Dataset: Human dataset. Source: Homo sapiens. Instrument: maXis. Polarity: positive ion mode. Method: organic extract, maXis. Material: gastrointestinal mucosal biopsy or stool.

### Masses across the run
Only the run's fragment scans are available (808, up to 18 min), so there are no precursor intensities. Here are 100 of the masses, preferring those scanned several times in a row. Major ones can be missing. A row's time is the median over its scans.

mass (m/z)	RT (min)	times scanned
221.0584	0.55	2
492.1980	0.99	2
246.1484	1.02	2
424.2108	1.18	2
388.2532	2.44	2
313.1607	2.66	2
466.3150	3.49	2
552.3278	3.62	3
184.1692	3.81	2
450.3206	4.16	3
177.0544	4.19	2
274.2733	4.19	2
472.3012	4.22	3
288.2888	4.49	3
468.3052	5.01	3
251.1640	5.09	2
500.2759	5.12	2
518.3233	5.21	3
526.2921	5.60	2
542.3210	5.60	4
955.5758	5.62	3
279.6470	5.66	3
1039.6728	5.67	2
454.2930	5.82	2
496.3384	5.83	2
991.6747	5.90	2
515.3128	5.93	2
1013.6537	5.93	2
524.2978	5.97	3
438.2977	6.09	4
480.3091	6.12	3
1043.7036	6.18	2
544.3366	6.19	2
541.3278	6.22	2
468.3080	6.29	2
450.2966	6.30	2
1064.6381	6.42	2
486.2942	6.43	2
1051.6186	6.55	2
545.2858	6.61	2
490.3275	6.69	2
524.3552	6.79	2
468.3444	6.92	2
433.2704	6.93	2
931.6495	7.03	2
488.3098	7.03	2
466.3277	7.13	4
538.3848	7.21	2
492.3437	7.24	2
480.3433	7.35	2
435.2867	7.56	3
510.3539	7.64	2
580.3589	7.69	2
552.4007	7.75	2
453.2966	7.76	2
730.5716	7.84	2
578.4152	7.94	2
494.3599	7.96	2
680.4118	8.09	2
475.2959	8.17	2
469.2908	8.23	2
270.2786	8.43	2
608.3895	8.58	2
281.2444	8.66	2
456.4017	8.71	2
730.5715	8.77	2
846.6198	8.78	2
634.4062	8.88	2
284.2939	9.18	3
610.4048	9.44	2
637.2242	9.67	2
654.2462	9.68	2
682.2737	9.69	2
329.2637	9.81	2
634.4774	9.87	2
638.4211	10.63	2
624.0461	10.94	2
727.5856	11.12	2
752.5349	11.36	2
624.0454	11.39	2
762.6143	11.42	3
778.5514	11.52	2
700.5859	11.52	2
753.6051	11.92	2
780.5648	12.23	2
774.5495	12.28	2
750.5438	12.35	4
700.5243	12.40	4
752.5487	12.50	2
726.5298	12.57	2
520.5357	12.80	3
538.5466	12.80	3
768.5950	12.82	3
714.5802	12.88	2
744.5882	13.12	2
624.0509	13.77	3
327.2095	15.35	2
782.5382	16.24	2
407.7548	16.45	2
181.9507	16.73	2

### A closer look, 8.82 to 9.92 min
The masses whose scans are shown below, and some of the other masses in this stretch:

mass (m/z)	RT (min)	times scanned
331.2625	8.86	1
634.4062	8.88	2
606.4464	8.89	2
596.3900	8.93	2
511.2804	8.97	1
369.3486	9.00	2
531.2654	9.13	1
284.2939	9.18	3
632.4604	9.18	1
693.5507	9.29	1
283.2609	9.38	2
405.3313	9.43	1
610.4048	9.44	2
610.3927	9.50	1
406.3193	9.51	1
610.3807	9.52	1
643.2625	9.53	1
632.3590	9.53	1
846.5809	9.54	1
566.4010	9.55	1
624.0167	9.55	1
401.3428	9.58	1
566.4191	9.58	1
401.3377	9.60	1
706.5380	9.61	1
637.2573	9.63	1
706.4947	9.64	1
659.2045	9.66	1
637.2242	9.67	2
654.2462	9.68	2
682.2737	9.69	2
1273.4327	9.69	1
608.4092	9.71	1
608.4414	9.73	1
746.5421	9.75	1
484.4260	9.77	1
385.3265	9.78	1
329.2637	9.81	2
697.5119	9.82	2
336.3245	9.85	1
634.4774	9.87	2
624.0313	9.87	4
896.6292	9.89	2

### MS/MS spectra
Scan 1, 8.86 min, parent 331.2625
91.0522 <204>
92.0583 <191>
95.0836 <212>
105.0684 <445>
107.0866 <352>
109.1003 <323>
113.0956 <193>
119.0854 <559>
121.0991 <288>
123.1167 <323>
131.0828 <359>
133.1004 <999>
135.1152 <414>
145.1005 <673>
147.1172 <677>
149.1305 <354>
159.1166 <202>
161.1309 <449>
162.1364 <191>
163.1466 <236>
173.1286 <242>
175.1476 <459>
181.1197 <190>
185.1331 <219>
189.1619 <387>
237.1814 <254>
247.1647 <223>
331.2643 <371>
Ion formula C22H35O2+; adduct and structure open.
Assigned peaks: 105.0684 C8H9+; 109.1003 C8H13+; 113.0956 C7H13O+; 119.0854 C9H11+; 123.1167 C9H15+; 133.1004 C10H13+; 135.1152 C10H15+; 145.1005 C11H13+; 147.1172 C11H15+; 149.1305 C11H17+; 159.1166 C12H15+; 161.1309 C12H17+; 163.1466 C12H19+; 175.1476 C13H19+; 185.1331 C14H17+; 189.1619 C14H21+; 331.2643 precursor

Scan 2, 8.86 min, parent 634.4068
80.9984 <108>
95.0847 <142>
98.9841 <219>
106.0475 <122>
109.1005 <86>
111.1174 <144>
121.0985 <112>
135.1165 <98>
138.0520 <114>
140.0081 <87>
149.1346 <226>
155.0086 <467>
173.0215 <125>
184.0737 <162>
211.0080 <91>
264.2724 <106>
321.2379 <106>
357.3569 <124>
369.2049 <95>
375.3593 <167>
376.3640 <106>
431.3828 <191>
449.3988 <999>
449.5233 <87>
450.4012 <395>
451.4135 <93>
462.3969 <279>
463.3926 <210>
Probably LPS 26:2, C32H60NO9P, as [M+H]+.
Assigned peaks: 95.0847 C7H11+; 98.9841 H4O4P+; 109.1005 C8H13+; 111.1174 C8H15+; 135.1165 C10H15+; 155.0086 C3H8O5P+; 375.3593 C26H47O+; 431.3828 C29H51O2+; 449.3988 C29H53O3+; 451.4135 C29H55O3+

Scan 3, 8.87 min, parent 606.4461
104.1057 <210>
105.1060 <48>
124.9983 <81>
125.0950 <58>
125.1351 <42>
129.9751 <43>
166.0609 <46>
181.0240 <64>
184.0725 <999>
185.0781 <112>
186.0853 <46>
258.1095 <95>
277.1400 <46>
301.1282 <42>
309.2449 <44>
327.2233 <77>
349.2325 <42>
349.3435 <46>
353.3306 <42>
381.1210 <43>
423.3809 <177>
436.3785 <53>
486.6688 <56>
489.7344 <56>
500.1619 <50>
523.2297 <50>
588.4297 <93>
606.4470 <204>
Level 3: LPC 24:1 | C32H64NO7P | [M+H]+.
Assigned peaks: 104.1057 C5H14NO+; 124.9983 C2H6O4P+; 125.0950 C8H13O+; 166.0609 C5H13NO3P+; 181.0240 C5H10O5P+; 277.1400 C16H21O4+; 349.3435 C24H45O+; 423.3809 C27H51O3+; 436.3785 C27H50NO3+; 606.4470 precursor

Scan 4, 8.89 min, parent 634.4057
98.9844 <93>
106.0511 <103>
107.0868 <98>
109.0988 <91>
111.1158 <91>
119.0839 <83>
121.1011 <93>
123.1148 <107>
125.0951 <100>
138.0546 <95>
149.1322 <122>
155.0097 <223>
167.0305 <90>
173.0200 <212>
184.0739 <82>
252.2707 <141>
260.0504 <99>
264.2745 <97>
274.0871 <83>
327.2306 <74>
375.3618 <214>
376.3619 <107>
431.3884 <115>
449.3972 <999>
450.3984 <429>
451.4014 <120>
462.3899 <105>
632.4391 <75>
Probably LPS 26:2, C32H60NO9P, as [M+H]+.
Assigned peaks: 98.9844 H4O4P+; 111.1158 C8H15+; 119.0839 C9H11+; 121.1011 C9H13+; 125.0951 C8H13O+; 138.0546 C7H8NO2+; 149.1322 C11H17+; 155.0097 C3H8O5P+; 173.0200 C3H10O6P+; 260.0504 C6H15NO8P+; 375.3618 C26H47O+; 431.3884 C29H51O2+; 449.3972 C29H53O3+; 462.3899 C29H52NO3+

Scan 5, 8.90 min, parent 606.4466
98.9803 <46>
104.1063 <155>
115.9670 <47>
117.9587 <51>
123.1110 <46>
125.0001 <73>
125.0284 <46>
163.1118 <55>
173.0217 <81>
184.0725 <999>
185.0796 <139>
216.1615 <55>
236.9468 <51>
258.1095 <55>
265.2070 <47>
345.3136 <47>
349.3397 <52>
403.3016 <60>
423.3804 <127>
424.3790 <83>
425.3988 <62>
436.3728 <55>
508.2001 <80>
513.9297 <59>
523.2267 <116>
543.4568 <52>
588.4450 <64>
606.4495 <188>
Lipid: LPC 24:1 (C32H64NO7P, [M+H]+). Double-bond position and branching are not determined.
Assigned peaks: 104.1063 C5H14NO+; 125.0001 C2H6O4P+; 163.1118 C11H15O+; 185.0796 C9H13O4+; 423.3804 C27H51O3+; 424.3790 C26H50NO3+; 425.3988 C27H53O3+; 606.4495 precursor

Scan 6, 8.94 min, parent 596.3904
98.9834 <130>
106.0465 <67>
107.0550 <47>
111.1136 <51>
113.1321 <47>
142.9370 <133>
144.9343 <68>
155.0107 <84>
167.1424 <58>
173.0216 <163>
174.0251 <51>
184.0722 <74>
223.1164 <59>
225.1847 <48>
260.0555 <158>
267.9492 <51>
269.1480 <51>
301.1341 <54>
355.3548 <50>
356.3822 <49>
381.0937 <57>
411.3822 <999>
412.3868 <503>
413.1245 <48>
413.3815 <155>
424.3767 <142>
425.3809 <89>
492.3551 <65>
Probably LPS 23:0, C29H58NO9P, as [M+H]+.
Assigned peaks: 98.9834 H4O4P+; 113.1321 C8H17+; 155.0107 C3H8O5P+; 167.1424 C11H19O+; 223.1164 C9H19O6+; 225.1847 C14H25O2+; 269.1480 C11H26O5P+; 355.3548 C23H47O2+; 411.3822 C26H51O3+; 424.3767 C26H50NO3+

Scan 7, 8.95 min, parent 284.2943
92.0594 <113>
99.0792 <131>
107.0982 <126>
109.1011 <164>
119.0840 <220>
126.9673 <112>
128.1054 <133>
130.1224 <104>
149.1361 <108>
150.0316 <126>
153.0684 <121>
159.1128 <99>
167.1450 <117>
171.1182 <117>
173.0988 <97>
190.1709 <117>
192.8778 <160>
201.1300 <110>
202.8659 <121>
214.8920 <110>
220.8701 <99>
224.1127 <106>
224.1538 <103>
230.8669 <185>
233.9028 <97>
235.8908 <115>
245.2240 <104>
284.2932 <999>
Tentative composition C18H38NO+. Much of the strong signal is not assigned to this ion.

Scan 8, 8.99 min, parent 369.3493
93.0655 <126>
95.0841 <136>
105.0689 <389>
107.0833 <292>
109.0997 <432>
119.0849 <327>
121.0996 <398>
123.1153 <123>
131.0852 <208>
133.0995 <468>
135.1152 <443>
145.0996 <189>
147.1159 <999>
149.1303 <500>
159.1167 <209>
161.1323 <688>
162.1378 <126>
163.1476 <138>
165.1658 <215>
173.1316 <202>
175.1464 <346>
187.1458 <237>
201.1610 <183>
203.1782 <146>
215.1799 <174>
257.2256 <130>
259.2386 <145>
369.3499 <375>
Likely formula C27H48O2 ([M+H-2H2O]+, ion C27H45+). Class: Steroids and steroid derivatives.
Assigned peaks: 95.0841 C7H11+; 105.0689 C8H9+; 109.0997 C8H13+; 119.0849 C9H11+; 121.0996 C9H13+; 123.1153 C9H15+; 131.0852 C10H11+; 133.0995 C10H13+; 135.1152 C10H15+; 145.0996 C11H13+; 147.1159 C11H15+; 159.1167 C12H15+; 161.1323 C12H17+; 163.1476 C12H19+; 173.1316 C13H17+; 175.1464 C13H19+; 187.1458 C14H19+; 203.1782 C15H23+; 215.1799 C16H23+; 257.2256 C19H29+; 369.3499 precursor
Possible structures for C27H48O2 [M+H-2H2O]+ (probability): 5-beta-cholestan-3-beta,6-beta-diol, CC(C)CCCC(C)C1CCC2C3CC(O)C4CC(O)CCC4(C)C3CCC12C: 13%; CC(C)CCCC(C)C1CCC2C3CCC4CC(O)CC(O)C4(C)C3CCC12C: 6%; 5beta-cholestane-3alpha,7alpha-diol, CC(C)CCCC(C)C1CCC2C3C(O)CC4CC(O)CCC4(C)C3CCC12C: 5%; 5alpha-Hydroxycholesterol, CC(C)CCCC(C)C1CCC2C3CCC4(O)CC(O)CCC4(C)C3CCC12C: 5%; none of these: 71%

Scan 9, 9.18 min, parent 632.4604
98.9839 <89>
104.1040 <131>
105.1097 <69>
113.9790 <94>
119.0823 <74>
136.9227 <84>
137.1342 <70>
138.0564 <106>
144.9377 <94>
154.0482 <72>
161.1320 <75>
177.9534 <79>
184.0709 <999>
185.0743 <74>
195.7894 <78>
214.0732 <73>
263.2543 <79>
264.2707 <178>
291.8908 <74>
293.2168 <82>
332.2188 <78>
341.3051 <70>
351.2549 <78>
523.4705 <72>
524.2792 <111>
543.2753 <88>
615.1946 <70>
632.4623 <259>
Tentative composition C34H67NO7P+.
Assigned peaks: 98.9839 H4O4P+; 154.0482 C7H8NO3+; 161.1320 C12H17+; 177.9534 C3HNO6P+; 332.2188 C20H30NO3+; 341.3051 C21H41O3+; 523.4705 C33H63O4+; 632.4623 precursor

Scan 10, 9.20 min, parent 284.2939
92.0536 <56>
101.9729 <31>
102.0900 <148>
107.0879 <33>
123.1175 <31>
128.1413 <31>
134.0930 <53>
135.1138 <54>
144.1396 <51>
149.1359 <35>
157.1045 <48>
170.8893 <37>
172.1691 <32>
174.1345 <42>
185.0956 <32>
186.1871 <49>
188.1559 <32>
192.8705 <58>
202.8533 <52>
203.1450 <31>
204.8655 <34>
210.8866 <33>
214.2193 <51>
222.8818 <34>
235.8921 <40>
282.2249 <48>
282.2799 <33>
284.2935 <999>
Ion formula C18H38NO+; adduct and structure open.

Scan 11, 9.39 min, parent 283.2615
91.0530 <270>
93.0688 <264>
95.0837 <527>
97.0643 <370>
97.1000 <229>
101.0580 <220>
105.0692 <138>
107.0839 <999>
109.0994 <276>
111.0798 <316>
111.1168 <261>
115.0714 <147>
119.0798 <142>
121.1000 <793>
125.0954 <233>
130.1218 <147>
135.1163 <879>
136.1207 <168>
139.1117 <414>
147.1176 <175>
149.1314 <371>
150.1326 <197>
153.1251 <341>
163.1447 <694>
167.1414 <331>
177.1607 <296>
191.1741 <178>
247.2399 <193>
Likely formula C18H34O2 ([M+H]+, ion C18H35O2+).
Assigned peaks: 91.0530 C7H7+; 93.0688 C7H9+; 97.0643 C6H9O+; 97.1000 C7H13+; 101.0580 C5H9O2+; 105.0692 C8H9+; 107.0839 C8H11+; 109.0994 C8H13+; 111.0798 C7H11O+; 111.1168 C8H15+; 121.1000 C9H13+; 125.0954 C8H13O+; 135.1163 C10H15+; 139.1117 C9H15O+; 149.1314 C11H17+; 167.1414 C11H19O+; 247.2399 C18H31+ (2 H2O lost)

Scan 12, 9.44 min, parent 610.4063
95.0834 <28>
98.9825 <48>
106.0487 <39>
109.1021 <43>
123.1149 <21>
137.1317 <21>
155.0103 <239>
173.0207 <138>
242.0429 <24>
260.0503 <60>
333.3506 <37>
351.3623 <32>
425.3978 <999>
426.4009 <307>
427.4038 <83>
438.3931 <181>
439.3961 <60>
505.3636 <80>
Probably LPS 24:0, C30H60NO9P, as [M+H]+.
Assigned peaks: 98.9825 H4O4P+; 155.0103 C3H8O5P+; 173.0207 C3H10O6P+; 425.3978 C27H53O3+; 438.3931 C27H52NO3+; 505.3636 C27H54O6P+

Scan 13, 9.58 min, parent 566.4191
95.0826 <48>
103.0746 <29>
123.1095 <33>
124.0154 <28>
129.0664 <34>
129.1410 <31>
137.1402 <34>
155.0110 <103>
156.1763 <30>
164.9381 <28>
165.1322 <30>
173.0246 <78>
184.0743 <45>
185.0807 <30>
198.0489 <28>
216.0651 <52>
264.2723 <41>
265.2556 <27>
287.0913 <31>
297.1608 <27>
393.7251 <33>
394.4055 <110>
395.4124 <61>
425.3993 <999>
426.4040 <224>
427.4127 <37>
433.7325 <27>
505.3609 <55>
LPE 24:0, C29H60NO7P, [M+H]+; lysophosphatidylethanolamine by its class-specific fragments.
Assigned peaks: 394.4055 C26H52NO+; 425.3993 C27H53O3+; 505.3609 C27H54O6P+ (C2H7NO lost)

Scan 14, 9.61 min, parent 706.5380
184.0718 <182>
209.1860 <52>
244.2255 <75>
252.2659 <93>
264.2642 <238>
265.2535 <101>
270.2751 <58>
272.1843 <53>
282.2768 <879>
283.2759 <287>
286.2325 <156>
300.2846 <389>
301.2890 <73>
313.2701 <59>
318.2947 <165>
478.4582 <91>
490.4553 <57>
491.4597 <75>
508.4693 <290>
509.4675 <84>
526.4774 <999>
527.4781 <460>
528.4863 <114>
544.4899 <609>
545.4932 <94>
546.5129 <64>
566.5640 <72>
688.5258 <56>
Likely formula C38H75NO10 ([M+H]+, ion C38H76NO10+). Class: Sphingolipids.
Assigned peaks: 244.2255 C14H30NO2+; 252.2659 C17H34N+; 272.1843 C14H26NO4+; 282.2768 C18H36NO+; 313.2701 C19H37O3+; 478.4582 C31H60NO2+; 508.4693 C32H62NO3+; 509.4675 C36H61O+; 526.4774 C32H64NO4+; 544.4899 C32H66NO5+

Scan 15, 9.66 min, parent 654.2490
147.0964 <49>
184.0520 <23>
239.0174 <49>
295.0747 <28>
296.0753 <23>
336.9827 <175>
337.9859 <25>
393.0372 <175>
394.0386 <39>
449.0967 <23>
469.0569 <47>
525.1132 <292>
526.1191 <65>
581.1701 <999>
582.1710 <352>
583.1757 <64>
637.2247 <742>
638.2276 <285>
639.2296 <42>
Mass differences fit NH3 to 637.2247. Formula candidates: C30H44N3O9S2+ 0.19. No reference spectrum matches.

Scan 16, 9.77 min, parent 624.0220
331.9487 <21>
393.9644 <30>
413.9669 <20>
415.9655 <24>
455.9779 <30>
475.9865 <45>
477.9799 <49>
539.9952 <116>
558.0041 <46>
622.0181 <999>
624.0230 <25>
Likely inorganic or metal-containing ion. This scan alone may not settle the call.

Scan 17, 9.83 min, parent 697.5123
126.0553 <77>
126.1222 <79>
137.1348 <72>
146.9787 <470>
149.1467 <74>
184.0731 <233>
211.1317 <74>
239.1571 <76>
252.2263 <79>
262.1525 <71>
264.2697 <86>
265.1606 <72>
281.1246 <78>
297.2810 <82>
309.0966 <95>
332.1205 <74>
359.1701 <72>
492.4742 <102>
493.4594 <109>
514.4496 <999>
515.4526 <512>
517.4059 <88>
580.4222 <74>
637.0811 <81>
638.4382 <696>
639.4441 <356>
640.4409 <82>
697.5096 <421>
Mass differences fit C3H9N to 638.4382. Fragments with one fitting formula: 126.0553 C6H8NO2+. No formula scored well. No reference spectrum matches.

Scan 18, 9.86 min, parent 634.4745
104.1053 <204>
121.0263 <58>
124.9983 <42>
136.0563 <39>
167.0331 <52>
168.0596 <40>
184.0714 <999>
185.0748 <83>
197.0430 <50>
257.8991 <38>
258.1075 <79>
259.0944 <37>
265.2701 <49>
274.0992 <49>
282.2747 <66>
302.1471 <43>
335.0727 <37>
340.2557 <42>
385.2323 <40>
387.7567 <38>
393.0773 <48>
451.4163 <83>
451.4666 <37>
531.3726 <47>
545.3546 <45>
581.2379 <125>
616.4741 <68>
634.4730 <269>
Likely formula C34H68NO7P ([M+H]+, ion C34H69NO7P+). Class: Glycerophospholipids.
Assigned peaks: 104.1053 C5H14NO+; 124.9983 C2H6O4P+; 167.0331 C8H7O4+; 258.1075 C8H21NO6P+; 634.4730 precursor

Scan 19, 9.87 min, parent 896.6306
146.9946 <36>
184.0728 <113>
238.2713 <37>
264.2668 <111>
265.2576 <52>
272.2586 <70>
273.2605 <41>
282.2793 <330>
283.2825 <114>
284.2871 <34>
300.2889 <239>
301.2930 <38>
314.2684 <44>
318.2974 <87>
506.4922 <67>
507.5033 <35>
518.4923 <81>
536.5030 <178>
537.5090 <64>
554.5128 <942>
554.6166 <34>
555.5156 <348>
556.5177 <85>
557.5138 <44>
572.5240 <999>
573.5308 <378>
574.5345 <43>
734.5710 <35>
Tentative composition C50H91NO10P+. This scan alone may not settle the call.
Assigned peaks: 264.2668 C18H34N+; 272.2586 C16H34NO2+; 282.2793 C18H36NO+; 300.2889 C18H38NO2+; 314.2684 C18H36NO3+; 318.2974 C18H40NO3+; 506.4922 C33H64NO2+; 518.4923 C34H64NO2+; 536.5030 C34H66NO3+; 554.5128 C34H68NO4+; 572.5240 C34H70NO5+

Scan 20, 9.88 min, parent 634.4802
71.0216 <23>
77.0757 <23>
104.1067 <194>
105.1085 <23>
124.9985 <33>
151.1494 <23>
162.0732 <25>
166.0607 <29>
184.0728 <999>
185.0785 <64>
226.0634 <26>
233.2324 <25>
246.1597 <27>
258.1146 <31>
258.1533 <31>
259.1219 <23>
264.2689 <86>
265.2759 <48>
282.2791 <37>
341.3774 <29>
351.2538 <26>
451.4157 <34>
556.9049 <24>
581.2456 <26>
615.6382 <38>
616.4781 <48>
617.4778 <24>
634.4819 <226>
Tentatively the lipid LPC 26:1 (C34H68NO7P, [M+H]+).
Assigned peaks: 104.1067 C5H14NO+; 264.2689 C18H34N+; 634.4819 precursor

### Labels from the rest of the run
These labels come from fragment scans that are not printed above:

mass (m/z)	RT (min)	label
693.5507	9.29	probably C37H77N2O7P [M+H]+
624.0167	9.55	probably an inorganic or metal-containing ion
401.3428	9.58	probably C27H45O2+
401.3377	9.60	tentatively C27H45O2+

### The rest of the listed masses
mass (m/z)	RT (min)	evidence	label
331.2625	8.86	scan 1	C22H35O2+
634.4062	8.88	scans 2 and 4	likely LPS 26:2, C32H60NO9P [M+H]+
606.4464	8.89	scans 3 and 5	LPC 24:1, C32H64NO7P [M+H]+
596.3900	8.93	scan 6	likely LPS 23:0, C29H58NO9P [M+H]+
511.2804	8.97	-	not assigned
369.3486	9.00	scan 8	probably C27H48O2 [M+H-2H2O]+
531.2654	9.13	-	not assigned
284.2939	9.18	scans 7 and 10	tentatively C18H38NO+ (the spectrum may be mixed)
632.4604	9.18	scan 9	tentatively C34H67NO7P+
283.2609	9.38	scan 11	probably C18H34O2 [M+H]+
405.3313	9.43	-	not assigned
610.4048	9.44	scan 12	likely LPS 24:0, C30H60NO9P [M+H]+
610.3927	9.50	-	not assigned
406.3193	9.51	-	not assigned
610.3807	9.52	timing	probably [M+2Na-H]+ of the molecule that gives 566.4191 (LPE 24:0)
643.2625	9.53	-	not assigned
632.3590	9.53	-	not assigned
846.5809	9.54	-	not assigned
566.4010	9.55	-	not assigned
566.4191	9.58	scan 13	LPE 24:0, C29H60NO7P [M+H]+
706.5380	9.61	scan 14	probably C38H75NO10 [M+H]+
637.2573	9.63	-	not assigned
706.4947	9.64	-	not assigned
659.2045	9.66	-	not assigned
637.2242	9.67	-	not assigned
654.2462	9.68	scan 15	not assigned
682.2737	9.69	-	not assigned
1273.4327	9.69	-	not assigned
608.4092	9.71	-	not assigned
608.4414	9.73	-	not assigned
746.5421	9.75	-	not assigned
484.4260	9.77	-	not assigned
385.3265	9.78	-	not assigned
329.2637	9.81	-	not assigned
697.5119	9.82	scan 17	not assigned
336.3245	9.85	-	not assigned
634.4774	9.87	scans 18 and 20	tentatively LPC 26:1, C34H68NO7P [M+H]+
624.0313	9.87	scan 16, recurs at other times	probably an inorganic or metal-containing ion (perhaps background, or a peak's tail)
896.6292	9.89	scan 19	tentatively C50H91NO10P+

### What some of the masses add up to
- At 9.58 min, 2 masses probably come from one molecule, LPE 24:0 (C29H60NO7P): 566.4191 [M+H]+ and 610.3807 [M+2Na-H]+.